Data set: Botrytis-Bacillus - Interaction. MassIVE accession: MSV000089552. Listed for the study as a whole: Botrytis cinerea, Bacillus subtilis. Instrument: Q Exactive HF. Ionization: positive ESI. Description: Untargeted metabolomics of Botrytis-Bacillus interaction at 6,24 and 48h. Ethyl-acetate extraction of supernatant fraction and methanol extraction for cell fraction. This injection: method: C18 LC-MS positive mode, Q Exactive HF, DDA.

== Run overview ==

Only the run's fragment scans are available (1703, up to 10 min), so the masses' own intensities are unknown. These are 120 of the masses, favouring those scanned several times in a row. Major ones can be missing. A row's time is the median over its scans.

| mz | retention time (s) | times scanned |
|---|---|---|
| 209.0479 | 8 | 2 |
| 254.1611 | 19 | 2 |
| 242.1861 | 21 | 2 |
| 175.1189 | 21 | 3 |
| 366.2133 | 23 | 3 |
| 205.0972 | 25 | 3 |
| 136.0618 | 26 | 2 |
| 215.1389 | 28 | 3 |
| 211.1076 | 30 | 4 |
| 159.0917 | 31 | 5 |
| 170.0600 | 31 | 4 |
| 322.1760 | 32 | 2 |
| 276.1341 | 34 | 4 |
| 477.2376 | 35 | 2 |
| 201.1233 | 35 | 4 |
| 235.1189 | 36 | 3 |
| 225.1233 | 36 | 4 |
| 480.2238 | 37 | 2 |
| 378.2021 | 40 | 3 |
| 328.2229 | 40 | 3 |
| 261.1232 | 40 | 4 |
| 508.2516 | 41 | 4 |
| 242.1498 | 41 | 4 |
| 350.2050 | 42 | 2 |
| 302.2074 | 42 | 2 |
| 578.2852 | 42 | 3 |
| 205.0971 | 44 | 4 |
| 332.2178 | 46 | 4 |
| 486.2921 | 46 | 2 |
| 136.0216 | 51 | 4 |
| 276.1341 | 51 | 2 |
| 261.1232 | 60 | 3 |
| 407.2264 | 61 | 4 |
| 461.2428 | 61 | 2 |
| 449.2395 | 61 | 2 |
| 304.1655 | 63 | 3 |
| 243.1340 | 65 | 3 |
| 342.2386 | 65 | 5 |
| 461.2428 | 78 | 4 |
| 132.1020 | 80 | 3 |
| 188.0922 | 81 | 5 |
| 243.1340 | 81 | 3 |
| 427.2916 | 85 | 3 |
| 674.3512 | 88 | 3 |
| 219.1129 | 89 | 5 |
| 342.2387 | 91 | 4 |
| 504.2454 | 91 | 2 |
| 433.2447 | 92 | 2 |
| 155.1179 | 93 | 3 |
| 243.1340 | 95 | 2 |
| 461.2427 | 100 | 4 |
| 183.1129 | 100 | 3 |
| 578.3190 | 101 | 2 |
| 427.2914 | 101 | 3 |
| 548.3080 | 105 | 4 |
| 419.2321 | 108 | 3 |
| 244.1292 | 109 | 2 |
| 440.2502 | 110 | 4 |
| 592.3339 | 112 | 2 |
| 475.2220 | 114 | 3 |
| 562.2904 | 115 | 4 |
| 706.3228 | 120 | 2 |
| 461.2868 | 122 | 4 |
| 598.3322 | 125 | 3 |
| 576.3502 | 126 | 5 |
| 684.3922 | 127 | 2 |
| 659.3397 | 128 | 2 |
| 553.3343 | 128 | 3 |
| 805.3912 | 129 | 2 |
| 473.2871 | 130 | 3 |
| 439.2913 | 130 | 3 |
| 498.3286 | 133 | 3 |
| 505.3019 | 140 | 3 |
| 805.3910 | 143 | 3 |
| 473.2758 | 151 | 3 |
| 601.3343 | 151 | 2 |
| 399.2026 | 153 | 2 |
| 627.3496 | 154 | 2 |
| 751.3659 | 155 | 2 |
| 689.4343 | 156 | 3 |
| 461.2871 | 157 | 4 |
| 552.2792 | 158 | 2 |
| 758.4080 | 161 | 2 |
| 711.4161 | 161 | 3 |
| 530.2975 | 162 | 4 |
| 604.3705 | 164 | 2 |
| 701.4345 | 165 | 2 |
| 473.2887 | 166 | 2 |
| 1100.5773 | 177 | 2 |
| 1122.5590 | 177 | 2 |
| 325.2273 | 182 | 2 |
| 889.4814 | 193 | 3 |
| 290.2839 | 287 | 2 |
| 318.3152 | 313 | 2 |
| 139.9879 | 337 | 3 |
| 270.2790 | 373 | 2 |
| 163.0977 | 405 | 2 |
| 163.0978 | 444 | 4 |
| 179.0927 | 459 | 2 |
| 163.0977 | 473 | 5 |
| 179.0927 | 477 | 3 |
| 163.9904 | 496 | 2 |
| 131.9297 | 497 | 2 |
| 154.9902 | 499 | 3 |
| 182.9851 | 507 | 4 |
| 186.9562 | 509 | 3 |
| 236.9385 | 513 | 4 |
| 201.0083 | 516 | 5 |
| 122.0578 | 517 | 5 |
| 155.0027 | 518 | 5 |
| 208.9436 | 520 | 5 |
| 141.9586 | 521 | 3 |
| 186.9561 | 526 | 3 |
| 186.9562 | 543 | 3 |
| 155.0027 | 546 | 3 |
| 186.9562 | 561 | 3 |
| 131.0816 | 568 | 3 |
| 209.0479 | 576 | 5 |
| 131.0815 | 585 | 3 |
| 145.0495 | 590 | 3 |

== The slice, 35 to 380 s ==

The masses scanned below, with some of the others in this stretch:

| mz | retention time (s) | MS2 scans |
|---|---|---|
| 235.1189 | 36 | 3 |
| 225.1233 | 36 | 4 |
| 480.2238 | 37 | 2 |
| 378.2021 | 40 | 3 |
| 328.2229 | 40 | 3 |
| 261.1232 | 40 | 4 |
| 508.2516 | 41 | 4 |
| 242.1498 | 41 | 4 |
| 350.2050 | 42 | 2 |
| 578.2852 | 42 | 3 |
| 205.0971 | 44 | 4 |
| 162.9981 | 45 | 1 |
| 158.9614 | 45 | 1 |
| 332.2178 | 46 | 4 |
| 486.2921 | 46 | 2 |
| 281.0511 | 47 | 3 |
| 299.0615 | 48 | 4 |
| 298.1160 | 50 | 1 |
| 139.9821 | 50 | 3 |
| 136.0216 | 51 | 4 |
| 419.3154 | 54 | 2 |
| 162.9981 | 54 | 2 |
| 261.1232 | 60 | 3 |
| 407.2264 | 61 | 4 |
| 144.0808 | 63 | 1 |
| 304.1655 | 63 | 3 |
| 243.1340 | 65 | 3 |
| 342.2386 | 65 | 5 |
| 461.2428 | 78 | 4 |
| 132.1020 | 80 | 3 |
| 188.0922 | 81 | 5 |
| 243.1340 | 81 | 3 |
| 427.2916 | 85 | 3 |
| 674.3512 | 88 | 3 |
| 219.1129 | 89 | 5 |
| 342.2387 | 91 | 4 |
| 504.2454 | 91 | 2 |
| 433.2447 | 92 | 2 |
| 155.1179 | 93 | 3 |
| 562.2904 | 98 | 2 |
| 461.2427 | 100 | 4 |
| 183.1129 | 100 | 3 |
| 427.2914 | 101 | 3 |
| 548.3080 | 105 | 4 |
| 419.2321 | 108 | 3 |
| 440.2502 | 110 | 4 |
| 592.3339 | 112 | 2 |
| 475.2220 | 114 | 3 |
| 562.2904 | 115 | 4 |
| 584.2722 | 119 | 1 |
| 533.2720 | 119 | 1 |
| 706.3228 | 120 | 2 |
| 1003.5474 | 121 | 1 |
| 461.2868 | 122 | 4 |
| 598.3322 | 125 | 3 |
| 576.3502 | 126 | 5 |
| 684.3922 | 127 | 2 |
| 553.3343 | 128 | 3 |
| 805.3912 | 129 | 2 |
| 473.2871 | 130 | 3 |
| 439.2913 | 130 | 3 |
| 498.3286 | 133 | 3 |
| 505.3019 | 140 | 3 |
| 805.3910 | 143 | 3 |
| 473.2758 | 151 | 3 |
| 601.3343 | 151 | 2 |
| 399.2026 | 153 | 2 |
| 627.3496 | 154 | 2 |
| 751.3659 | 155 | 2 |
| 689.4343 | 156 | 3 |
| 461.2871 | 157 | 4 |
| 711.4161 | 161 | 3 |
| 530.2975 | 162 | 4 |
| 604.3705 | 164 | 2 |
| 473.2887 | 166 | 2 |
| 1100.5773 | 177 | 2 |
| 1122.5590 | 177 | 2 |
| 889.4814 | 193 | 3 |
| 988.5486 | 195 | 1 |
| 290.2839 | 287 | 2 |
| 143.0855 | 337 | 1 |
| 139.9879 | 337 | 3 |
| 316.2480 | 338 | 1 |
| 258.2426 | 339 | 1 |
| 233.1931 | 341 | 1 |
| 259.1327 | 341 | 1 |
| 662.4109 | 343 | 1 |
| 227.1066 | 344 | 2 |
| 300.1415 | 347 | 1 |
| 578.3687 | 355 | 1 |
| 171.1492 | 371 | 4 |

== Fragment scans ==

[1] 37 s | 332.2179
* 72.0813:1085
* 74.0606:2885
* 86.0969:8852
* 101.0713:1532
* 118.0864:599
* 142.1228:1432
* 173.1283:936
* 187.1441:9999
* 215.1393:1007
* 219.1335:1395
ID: [M+H]+ of C15H29N3O5; a weak lead is Ile-Thr-Val, CCC(C)C(N)C(=O)NC(C(=O)NC(C(=O)O)C(C)C)C(C)O or something close to it. (p = 0.52). Class: Polypeptides.
Annotated peaks:
  72.0813 C4H10N+
  74.0606 C3H8NO+
  86.0969 C5H12N+
  101.0713 C4H9N2O+
  118.0864 C5H12NO2+
  142.1228 C8H16NO+
  173.1283 C8H17N2O2+
  187.1441 C9H19N2O2+
  215.1393 C10H19N2O3+
  219.1335 C9H19N2O4+
Candidates for C15H29N3O5 [M+H]+, with the chance of each:
  Ile-Thr-Val, CCC(C)C(N)C(=O)NC(C(=O)NC(C(=O)O)C(C)C)C(C)O: 0.41
  Leu-Thr-Val, CC(C)CC(N)C(=O)NC(C(=O)NC(C(=O)O)C(C)C)C(C)O: 0.07
  none of these: 0.52

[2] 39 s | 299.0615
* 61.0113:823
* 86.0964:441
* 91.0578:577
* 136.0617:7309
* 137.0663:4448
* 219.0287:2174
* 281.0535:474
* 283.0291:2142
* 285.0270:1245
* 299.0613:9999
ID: Fragments with one fitting formula: 136.0617 C5H6N5+, 86.0964 C5H12N+.

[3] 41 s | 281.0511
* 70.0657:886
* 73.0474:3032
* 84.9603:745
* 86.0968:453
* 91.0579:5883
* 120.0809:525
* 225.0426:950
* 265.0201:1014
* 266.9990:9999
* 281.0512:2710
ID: Reads as siloxane background ion. (p = 0.95)

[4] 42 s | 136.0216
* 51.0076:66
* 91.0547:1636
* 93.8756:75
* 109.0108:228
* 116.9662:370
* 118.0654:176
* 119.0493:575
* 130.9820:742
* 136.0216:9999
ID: Best ion formula, uncertain: C7H6NS+.

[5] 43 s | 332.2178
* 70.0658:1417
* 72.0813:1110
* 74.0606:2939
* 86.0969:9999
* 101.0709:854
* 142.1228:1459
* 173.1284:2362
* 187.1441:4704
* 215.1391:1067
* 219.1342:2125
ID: [M+H]+ of C15H29N3O5; a weak lead is Ile-Thr-Val, CCC(C)C(N)C(=O)NC(C(=O)NC(C(=O)O)C(C)C)C(C)O or something close to it. (p = 0.52). Class: Polypeptides.
Annotated peaks:
  70.0658 C4H8N+
  72.0813 C4H10N+
  74.0606 C3H8NO+
  86.0969 C5H12N+
  101.0709 C4H9N2O+
  142.1228 C8H16NO+
  173.1284 C8H17N2O2+
  187.1441 C9H19N2O2+
  215.1391 C10H19N2O3+
  219.1342 C9H19N2O4+
Candidates for C15H29N3O5 [M+H]+, with the chance of each:
  Ile-Thr-Val, CCC(C)C(N)C(=O)NC(C(=O)NC(C(=O)O)C(C)C)C(C)O: 0.41
  Leu-Thr-Val, CC(C)CC(N)C(=O)NC(C(=O)NC(C(=O)O)C(C)C)C(C)O: 0.07
  none of these: 0.52

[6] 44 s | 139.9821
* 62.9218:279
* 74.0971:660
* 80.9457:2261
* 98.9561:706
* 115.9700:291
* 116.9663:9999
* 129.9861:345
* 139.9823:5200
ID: Reads as inorganic or metal-containing ion. A better scan would help confirm this. (p = 0.78)

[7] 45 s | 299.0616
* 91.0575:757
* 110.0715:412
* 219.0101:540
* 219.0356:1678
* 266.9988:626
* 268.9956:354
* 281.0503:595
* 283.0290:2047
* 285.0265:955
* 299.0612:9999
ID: Fragments with one fitting formula: 110.0715 C5H8N3+.

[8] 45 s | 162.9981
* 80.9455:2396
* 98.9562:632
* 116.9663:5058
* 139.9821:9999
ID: Reads as inorganic or metal-containing ion. (p = 0.80)

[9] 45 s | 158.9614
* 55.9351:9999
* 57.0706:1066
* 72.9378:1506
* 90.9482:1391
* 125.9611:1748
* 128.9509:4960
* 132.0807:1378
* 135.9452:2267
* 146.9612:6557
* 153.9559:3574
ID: Reads as salt cluster ion. (p = 0.80)

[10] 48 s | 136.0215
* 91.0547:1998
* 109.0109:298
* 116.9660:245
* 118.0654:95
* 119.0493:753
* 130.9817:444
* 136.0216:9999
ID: Best ion formula, uncertain: C7H6NS+.

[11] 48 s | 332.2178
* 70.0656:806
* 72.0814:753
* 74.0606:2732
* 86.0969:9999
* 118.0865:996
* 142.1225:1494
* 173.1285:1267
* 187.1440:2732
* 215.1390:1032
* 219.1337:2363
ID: [M+H]+ of C15H29N3O5; a weak lead is Ile-Thr-Val, CCC(C)C(N)C(=O)NC(C(=O)NC(C(=O)O)C(C)C)C(C)O or something close to it. (p = 0.52). Class: Polypeptides.
Annotated peaks:
  70.0656 C4H8N+
  72.0814 C4H10N+
  74.0606 C3H8NO+
  86.0969 C5H12N+
  118.0865 C5H12NO2+
  142.1225 C8H16NO+
  173.1285 C8H17N2O2+
  187.1440 C9H19N2O2+
  215.1390 C10H19N2O3+
  219.1337 C9H19N2O4+
Candidates for C15H29N3O5 [M+H]+, with the chance of each:
  Ile-Thr-Val, CCC(C)C(N)C(=O)NC(C(=O)NC(C(=O)O)C(C)C)C(C)O: 0.41
  Leu-Thr-Val, CC(C)CC(N)C(=O)NC(C(=O)NC(C(=O)O)C(C)C)C(C)O: 0.07
  none of these: 0.52

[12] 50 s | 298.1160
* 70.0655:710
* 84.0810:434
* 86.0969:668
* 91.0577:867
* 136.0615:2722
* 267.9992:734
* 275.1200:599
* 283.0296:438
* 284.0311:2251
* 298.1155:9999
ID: Composition C14H17N3NaO3+; not identified further. Another ion of the same compound would help confirm this.

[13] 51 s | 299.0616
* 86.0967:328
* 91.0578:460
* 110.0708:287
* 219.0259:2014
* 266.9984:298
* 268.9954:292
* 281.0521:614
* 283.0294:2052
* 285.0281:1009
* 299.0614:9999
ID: Reads as metal adduct ion. (p = 0.52)

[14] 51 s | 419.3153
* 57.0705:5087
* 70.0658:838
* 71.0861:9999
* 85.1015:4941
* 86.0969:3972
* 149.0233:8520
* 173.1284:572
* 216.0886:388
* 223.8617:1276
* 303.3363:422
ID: Fragments with one fitting formula: 173.1284 C8H17N2O2+, 86.0969 C5H12N+, 85.1015 C6H13+, 71.0861 C5H11+.

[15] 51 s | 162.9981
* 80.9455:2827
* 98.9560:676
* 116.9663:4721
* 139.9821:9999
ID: Reads as inorganic or metal-containing ion. (p = 0.80)

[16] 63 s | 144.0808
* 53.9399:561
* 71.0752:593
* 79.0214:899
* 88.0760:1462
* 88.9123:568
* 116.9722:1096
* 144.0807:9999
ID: Composition C10H10N+; not identified further. A better scan would help confirm this.

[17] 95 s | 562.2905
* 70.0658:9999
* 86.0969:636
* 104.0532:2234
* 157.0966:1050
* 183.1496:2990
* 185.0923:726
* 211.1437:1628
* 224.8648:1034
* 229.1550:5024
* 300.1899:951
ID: Composition C24H44N5O8S+; not identified further. A better scan would help confirm this. (p = 0.96).
Annotated peaks:
  70.0658 C4H8N+
  86.0969 C5H12N+
  104.0532 C4H10NS+
  157.0966 C7H13N2O2+
  183.1496 C10H19N2O+
  185.0923 C8H13N2O3+
  211.1437 C11H19N2O2+
  229.1550 C11H21N2O3+

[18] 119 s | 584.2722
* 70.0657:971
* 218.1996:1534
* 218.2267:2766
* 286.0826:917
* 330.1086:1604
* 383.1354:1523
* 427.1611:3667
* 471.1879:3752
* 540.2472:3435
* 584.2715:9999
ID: Ion C24H43N5NaO8S+, likely [M+Na]+ of C24H43N5O8S; structure open. (p = 0.92).
Annotated peaks:
  70.0657 C4H8N+
  330.1086 C8H20N5O7S+
  383.1354 C14H24N4NaO5S+
  471.1879 C18H32N4NaO7S+
  540.2472 C22H39N5NaO7S+
  584.2715 C24H43N5NaO8S+ precursor

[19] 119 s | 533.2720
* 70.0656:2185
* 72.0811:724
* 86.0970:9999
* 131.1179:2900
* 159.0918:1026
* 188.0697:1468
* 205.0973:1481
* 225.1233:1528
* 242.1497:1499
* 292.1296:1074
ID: Ion C25H37N6O7+, likely [M+H]+ of C25H36N6O7; structure open. (p = 0.99). Class: Polypeptides.
Annotated peaks:
  70.0656 C4H8N+
  72.0811 C4H10N+
  86.0970 C5H12N+
  131.1179 C6H15N2O+
  159.0918 C10H11N2+
  188.0697 C9H8N4O+•
  205.0973 C11H13N2O2+
  225.1233 C11H17N2O3+
  242.1497 C11H20N3O3+
  292.1296 C14H18N3O4+
Candidates for C25H36N6O7 [M+H]+, with the chance of each:
  CC(C)CC(N)C(=O)NC(CCC(N)=O)C(=O)NC(CO)C(=O)NC(Cc1c[nH]c2ccccc12)C(=O)O (in silico): 0.13
  none of these: 0.87

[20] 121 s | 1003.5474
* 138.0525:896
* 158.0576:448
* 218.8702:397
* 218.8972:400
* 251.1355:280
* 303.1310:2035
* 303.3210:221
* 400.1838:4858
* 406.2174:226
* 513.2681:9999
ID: Composition C50H76N8NaO12+; not identified further. (p = 0.98).
Annotated peaks:
  158.0576 C8H9NNaO+

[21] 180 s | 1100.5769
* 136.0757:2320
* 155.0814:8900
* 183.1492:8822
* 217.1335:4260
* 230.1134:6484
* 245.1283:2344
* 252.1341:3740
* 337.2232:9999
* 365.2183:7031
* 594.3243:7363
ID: [M+H]+ of C55H77N11O13; a weak lead is CCC(C)C(NC(=O)C1CCCN1C(=O)CNC(=O)C1CCCN1C(=O)C(Cc1ccccc1)NC(=O)C1CCCN1C(=O)C(Cc1ccc(O)cc1)NC(=O)C(N)C(C)C)C(=O)N1CCCC1C(=O)NC(CC(N)=O)C(=O)O or something close to it. (p = 0.51). Class: Carboxylic acids and derivatives.
Annotated peaks:
  136.0757 C8H10NO+
  155.0814 C7H11N2O2+
  183.1492 C10H19N2O+
  217.1335 C13H17N2O+
  230.1134 C9H16N3O4+
  245.1283 C14H17N2O2+
  252.1341 C12H18N3O3+
Candidates for C55H77N11O13 [M+H]+, with the chance of each:
  CCC(C)C(NC(=O)C1CCCN1C(=O)CNC(=O)C1CCCN1C(=O)C(Cc1ccccc1)NC(=O)C1CCCN1C(=O)C(Cc1ccc(O)cc1)NC(=O)C(N)C(C)C)C(=O)N1CCCC1C(=O)NC(CC(N)=O)C(=O)O: 0.20
  none of these: 0.80

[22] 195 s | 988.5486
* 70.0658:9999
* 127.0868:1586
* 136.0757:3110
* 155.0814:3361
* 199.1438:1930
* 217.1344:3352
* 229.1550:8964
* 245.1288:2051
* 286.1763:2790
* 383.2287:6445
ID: Ion C51H74N9O11+, likely [M+H]+ of C51H73N9O11; structure open. (p = 0.90). Class: Carboxylic acids and derivatives.
Annotated peaks:
  70.0658 C4H8N+
  127.0868 C6H11N2O+
  136.0757 C8H10NO+
  155.0814 C7H11N2O2+
  199.1438 C10H19N2O2+
  217.1344 C13H17N2O+
  229.1550 C11H21N2O3+
  245.1288 C14H17N2O2+
  286.1763 C13H24N3O4+

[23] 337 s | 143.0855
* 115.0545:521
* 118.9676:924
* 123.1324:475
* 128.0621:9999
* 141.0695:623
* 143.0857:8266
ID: Composition C11H11+; not identified further. (p = 0.97).
Annotated peaks:
  115.0545 C9H7+
  128.0621 C10H8+•
  143.0857 C11H11+ precursor

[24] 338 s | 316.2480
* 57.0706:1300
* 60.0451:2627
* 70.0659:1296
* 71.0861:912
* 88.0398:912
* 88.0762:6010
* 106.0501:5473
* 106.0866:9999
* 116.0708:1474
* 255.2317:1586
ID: Composition C17H34NO4+; not identified further. (p = 0.99). Class: Carboxylic acids and derivatives.
Annotated peaks:
  57.0706 C4H9+
  60.0451 C2H6NO+
  70.0659 C4H8N+
  71.0861 C5H11+
  88.0398 C3H6NO2+
  88.0762 C4H10NO+
  106.0501 C3H8NO3+
  106.0866 C4H12NO2+
  116.0708 C5H10NO2+
  255.2317 C16H31O2+

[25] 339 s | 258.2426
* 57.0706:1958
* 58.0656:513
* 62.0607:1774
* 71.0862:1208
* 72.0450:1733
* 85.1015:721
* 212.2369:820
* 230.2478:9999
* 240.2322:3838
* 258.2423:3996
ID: Ion C15H32NO2+, likely [M+H]+ of C15H31NO2; structure open. (p = 0.92). Class: Carboxylic acids and derivatives.
Annotated peaks:
  57.0706 C4H9+
  58.0656 C3H8N+
  62.0607 C2H8NO+
  71.0862 C5H11+
  72.0450 C3H6NO+
  85.1015 C6H13+
  212.2369 C14H30N+
  230.2478 C14H32NO+
  240.2322 C15H30NO+
  258.2423 C15H32NO2+ precursor
Candidates for C15H31NO2 [M+H]+, with the chance of each:
  CCCCCCCCCCCCN(C=O)CCO (in silico): 0.20
  none of these: 0.80

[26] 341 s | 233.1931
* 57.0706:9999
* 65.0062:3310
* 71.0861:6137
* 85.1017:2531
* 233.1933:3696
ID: Ion C13H29OS+, likely [M+H]+ of C13H28OS; structure open. (p = 0.98).
Annotated peaks:
  57.0706 C4H9+
  65.0062 CH5OS+
  71.0861 C5H11+
  85.1017 C6H13+
  233.1933 C13H29OS+ precursor
Candidates for C13H28OS [M+H]+, with the chance of each:
  1-methylsulfinyldodecane, CCCCCCCCCCCCS(C)=O: 0.47
  none of these: 0.53

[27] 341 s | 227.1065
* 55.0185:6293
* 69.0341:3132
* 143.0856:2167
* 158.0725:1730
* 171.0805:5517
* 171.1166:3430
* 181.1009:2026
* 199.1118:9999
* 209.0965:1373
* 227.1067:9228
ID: Composition C15H15O2+; not identified further. (p = 1.00).
Annotated peaks:
  55.0185 C3H3O+
  69.0341 C4H5O+
  143.0856 C11H11+
  158.0725 C11H10O+•
  171.0805 C12H11O+
  171.1166 C13H15+
  181.1009 C14H13+
  199.1118 C14H15O+
  209.0965 C15H13O+
  227.1067 C15H15O2+ precursor

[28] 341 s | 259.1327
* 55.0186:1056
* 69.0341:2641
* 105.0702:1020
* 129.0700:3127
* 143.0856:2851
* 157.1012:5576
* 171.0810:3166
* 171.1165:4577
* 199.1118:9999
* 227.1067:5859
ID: Composition C16H19O3+; not identified further. (p = 1.00).
Annotated peaks:
  55.0186 C3H3O+
  69.0341 C4H5O+
  105.0702 C8H9+
  129.0700 C10H9+
  143.0856 C11H11+
  157.1012 C12H13+
  171.0810 C12H11O+
  171.1165 C13H15+
  199.1118 C14H15O+
  227.1067 C15H15O2+

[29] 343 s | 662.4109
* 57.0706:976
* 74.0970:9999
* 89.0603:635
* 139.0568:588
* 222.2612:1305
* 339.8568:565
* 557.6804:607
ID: Ranked ion formulas (unconfirmed): C33H60NO12+, score 0.40. Fragments with one fitting formula: 89.0603 C4H9O2+, 74.0970 C4H12N+.

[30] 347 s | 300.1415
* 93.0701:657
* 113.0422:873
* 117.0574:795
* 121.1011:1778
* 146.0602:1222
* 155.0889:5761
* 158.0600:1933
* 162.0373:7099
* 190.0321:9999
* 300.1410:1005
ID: Best ion formula, uncertain: C18H22NOS+. (p = 0.70).
Annotated peaks:
  93.0701 C7H9+
  113.0422 C6H9S+
  121.1011 C9H13+
  146.0602 C9H8NO+
  155.0889 C9H15S+
  158.0600 C10H8NO+
  162.0373 C9H8NS+
  190.0321 C10H8NOS+
  300.1410 C18H22NOS+ precursor

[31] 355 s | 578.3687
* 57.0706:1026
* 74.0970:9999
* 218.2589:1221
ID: Ranked ion formulas (unconfirmed): C32H52NO8+, score 0.28. Fragments with one fitting formula: 74.0970 C4H12N+.

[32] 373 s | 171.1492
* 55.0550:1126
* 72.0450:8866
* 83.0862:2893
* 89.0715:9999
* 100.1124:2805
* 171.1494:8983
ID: Ion C9H19N2O+, likely [M+H]+ of C9H18N2O; structure open. (p = 0.95).
Annotated peaks:
  55.0550 C4H7+
  72.0450 C3H6NO+
  83.0862 C6H11+
  89.0715 C3H9N2O+
  100.1124 C6H14N+
  171.1494 C9H19N2O+ precursor
Candidates for C9H18N2O [M+H]+, with the chance of each:
  3-Cyclohexyl-1,1-dimethylurea, CN(C)C(=O)NC1CCCCC1: 0.24
  3-(cyclohexylamino)propanamide, NC(=O)CCNC1CCCCC1: 0.04
  none of these: 0.72

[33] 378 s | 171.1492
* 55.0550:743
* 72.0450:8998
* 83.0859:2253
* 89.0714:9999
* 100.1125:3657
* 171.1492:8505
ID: Ion C9H19N2O+, likely [M+H]+ of C9H18N2O; structure open. (p = 0.95).
Annotated peaks:
  55.0550 C4H7+
  72.0450 C3H6NO+
  83.0859 C6H11+
  89.0714 C3H9N2O+
  100.1125 C6H14N+
  171.1492 C9H19N2O+ precursor
Candidates for C9H18N2O [M+H]+, with the chance of each:
  3-Cyclohexyl-1,1-dimethylurea, CN(C)C(=O)NC1CCCCC1: 0.26
  3-(cyclohexylamino)propanamide, NC(=O)CCNC1CCCCC1: 0.03
  1-Cyclohexyl-3-ethylurea, CCNC(=O)NC1CCCCC1: 0.03
  none of these: 0.68

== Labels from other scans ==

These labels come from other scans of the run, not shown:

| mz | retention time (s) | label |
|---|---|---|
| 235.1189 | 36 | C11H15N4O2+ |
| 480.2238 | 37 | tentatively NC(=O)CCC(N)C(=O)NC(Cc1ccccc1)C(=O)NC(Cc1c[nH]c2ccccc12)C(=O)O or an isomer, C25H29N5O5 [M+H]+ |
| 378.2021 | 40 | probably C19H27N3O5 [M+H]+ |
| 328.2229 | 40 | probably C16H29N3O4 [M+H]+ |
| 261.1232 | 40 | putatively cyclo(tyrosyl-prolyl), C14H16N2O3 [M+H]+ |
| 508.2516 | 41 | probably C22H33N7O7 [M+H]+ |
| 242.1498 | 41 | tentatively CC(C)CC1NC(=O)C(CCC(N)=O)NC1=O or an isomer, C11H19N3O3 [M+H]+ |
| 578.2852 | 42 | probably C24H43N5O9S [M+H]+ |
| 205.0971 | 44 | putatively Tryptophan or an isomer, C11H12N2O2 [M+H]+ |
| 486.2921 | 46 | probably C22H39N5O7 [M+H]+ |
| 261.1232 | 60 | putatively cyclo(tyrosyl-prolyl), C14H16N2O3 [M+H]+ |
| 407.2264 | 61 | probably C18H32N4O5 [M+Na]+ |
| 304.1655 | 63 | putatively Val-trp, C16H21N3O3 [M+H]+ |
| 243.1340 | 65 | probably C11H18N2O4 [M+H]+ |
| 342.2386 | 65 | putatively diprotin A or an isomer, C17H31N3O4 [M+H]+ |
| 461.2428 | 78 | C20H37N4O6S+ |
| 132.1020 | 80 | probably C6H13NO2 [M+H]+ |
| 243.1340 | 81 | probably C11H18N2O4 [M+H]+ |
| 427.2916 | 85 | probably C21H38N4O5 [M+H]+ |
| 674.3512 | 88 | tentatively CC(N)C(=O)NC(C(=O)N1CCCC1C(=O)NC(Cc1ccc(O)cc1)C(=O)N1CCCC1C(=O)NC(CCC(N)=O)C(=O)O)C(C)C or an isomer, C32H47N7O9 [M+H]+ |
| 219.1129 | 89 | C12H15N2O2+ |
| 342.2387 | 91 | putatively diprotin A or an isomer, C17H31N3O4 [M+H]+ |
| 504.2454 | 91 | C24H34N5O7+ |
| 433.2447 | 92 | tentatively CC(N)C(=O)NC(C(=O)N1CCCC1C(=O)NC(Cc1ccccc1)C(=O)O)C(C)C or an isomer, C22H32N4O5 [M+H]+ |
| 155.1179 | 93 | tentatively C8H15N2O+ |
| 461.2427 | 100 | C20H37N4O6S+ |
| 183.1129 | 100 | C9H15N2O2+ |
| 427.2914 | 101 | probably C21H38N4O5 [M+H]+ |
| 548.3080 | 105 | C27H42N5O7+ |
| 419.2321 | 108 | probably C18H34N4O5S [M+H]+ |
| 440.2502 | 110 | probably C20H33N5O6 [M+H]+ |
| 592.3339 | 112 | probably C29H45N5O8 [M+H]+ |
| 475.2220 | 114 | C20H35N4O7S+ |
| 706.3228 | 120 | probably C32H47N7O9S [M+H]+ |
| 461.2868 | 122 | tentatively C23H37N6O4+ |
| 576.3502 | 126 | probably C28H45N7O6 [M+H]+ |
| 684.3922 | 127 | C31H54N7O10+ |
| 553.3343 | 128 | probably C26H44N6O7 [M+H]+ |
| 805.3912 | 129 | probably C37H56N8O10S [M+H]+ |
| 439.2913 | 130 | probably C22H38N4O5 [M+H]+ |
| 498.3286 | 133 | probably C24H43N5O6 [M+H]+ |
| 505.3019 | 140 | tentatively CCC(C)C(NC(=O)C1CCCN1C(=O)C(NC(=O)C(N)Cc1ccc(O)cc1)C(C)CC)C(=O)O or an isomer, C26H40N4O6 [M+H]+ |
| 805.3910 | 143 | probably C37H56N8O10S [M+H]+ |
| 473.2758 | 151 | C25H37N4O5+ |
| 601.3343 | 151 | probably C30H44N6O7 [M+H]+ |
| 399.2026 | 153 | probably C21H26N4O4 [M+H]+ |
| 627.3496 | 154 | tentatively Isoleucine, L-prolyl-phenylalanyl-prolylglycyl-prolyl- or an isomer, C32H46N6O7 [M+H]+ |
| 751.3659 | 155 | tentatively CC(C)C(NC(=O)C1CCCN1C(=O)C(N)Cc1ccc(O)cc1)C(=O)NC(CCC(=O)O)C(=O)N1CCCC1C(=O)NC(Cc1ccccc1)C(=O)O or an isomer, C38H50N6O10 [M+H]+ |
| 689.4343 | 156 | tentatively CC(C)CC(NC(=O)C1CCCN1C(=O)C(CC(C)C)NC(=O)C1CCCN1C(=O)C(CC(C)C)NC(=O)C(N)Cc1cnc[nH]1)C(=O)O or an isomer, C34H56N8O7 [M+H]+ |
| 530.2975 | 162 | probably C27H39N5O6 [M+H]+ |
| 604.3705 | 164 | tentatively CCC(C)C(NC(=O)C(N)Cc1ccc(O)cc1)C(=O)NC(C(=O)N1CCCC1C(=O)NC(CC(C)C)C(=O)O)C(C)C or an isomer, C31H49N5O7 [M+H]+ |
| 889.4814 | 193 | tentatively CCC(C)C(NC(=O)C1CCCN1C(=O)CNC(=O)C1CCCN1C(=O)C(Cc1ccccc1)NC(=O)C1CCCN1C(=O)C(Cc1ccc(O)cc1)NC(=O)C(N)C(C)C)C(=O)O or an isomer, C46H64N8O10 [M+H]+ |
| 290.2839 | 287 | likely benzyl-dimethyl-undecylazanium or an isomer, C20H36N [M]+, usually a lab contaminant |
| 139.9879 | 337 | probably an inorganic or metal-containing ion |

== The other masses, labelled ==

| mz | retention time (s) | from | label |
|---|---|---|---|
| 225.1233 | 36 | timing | probably [M+H-NH3]+ of the molecule that gives 242.1498 (tentatively CC(C)CC1NC(=O)C(CCC(N)=O)NC1=O or an isomer) |
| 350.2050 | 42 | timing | probably [M+Na]+ of the molecule that gives 328.2229 (C16H29N3O4) |
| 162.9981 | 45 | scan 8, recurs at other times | probably an inorganic or metal-containing ion (perhaps background, or a peak's tail) |
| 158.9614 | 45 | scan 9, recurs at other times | probably a salt cluster ion (perhaps background, or a peak's tail) |
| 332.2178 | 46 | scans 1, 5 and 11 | tentatively Ile-Thr-Val or an isomer, C15H29N3O5 [M+H]+ |
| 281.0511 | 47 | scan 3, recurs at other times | probably a siloxane background ion (perhaps background, or a peak's tail) |
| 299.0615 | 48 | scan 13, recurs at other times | probably a metal adduct ion (perhaps background, or a peak's tail) |
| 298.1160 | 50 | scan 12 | probably C14H17N3NaO3+ |
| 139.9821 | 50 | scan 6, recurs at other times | probably an inorganic or metal-containing ion (perhaps background, or a peak's tail) |
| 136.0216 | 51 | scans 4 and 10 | tentatively C7H6NS+ |
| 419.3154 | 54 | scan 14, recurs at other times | not assigned (perhaps background, or a peak's tail) |
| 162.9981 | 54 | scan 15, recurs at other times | probably an inorganic or metal-containing ion (perhaps background, or a peak's tail) |
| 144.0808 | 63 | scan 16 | probably C10H10N+ |
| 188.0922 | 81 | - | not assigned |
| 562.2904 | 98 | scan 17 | probably C24H44N5O8S+ |
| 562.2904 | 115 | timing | probably [M+H]+ of the molecule that gives 584.2722 (C24H43N5O8S) |
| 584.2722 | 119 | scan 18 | probably C24H43N5O8S [M+Na]+ |
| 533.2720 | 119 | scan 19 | probably C25H36N6O7 [M+H]+ |
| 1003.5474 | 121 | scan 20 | C50H76N8NaO12+ |
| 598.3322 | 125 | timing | probably [M+Na]+ of the molecule that gives 576.3502 (C28H45N7O6) |
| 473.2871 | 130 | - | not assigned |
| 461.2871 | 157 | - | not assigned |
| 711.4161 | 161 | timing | probably [M+Na]+ of the molecule that gives 689.4343 (C34H56N8O7) |
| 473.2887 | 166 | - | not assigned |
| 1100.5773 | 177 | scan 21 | tentatively CCC(C)C(NC(=O)C1CCCN1C(=O)CNC(=O)C1CCCN1C(=O)C(Cc1ccccc1)NC(=O)C1CCCN1C(=O)C(Cc1ccc(O)cc1)NC(=O)C(N)C(C)C)C(=O)N1CCCC1C(=O)NC(CC(N)=O)C(=O)O or an isomer, C55H77N11O13 [M+H]+ |
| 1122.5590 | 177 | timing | probably [M+Na]+ of the molecule that gives 1100.5773 (C55H77N11O13) |
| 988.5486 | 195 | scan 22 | probably C51H73N9O11 [M+H]+ |
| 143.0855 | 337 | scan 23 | C11H11+ |
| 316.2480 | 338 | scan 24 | C17H34NO4+ |
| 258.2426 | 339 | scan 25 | probably C15H31NO2 [M+H]+ |
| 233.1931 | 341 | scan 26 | probably C13H28OS [M+H]+ |
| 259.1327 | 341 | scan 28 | C16H19O3+ |
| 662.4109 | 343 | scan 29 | not assigned |
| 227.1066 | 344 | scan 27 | C15H15O2+ |
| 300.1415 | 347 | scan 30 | tentatively C18H22NOS+ |
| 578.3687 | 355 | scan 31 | not assigned |
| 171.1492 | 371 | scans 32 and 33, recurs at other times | probably C9H18N2O [M+H]+ (perhaps background, or a peak's tail) |

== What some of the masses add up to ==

- At 40 s, 2 masses probably come from one molecule, C16H29N3O4: 328.2229 [M+H]+ and 350.2050 [M+Na]+.
- At 41 s, 2 masses probably come from one molecule, tentatively CC(C)CC1NC(=O)C(CCC(N)=O)NC1=O or an isomer (C11H19N3O3): 242.1498 [M+H]+ and 225.1233 [M+H-NH3]+.
- At 119 s, 2 masses probably come from one molecule, C24H43N5O8S: 584.2722 [M+Na]+ and 562.2904 [M+H]+.
- At 126 s, 2 masses probably come from one molecule, C28H45N7O6: 576.3502 [M+H]+ and 598.3322 [M+Na]+.
- At 156 s, 2 masses probably come from one molecule, tentatively CC(C)CC(NC(=O)C1CCCN1C(=O)C(CC(C)C)NC(=O)C1CCCN1C(=O)C(CC(C)C)NC(=O)C(N)Cc1cnc[nH]1)C(=O)O or an isomer (C34H56N8O7): 689.4343 [M+H]+ and 711.4161 [M+Na]+.
- At 177 s, 2 masses probably come from one molecule, tentatively CCC(C)C(NC(=O)C1CCCN1C(=O)CNC(=O)C1CCCN1C(=O)C(Cc1ccccc1)NC(=O)C1CCCN1C(=O)C(Cc1ccc(O)cc1)NC(=O)C(N)C(C)C)C(=O)N1CCCC1C(=O)NC(CC(N)=O)C(=O)O or an isomer (C55H77N11O13): 1100.5773 [M+H]+ and 1122.5590 [M+Na]+.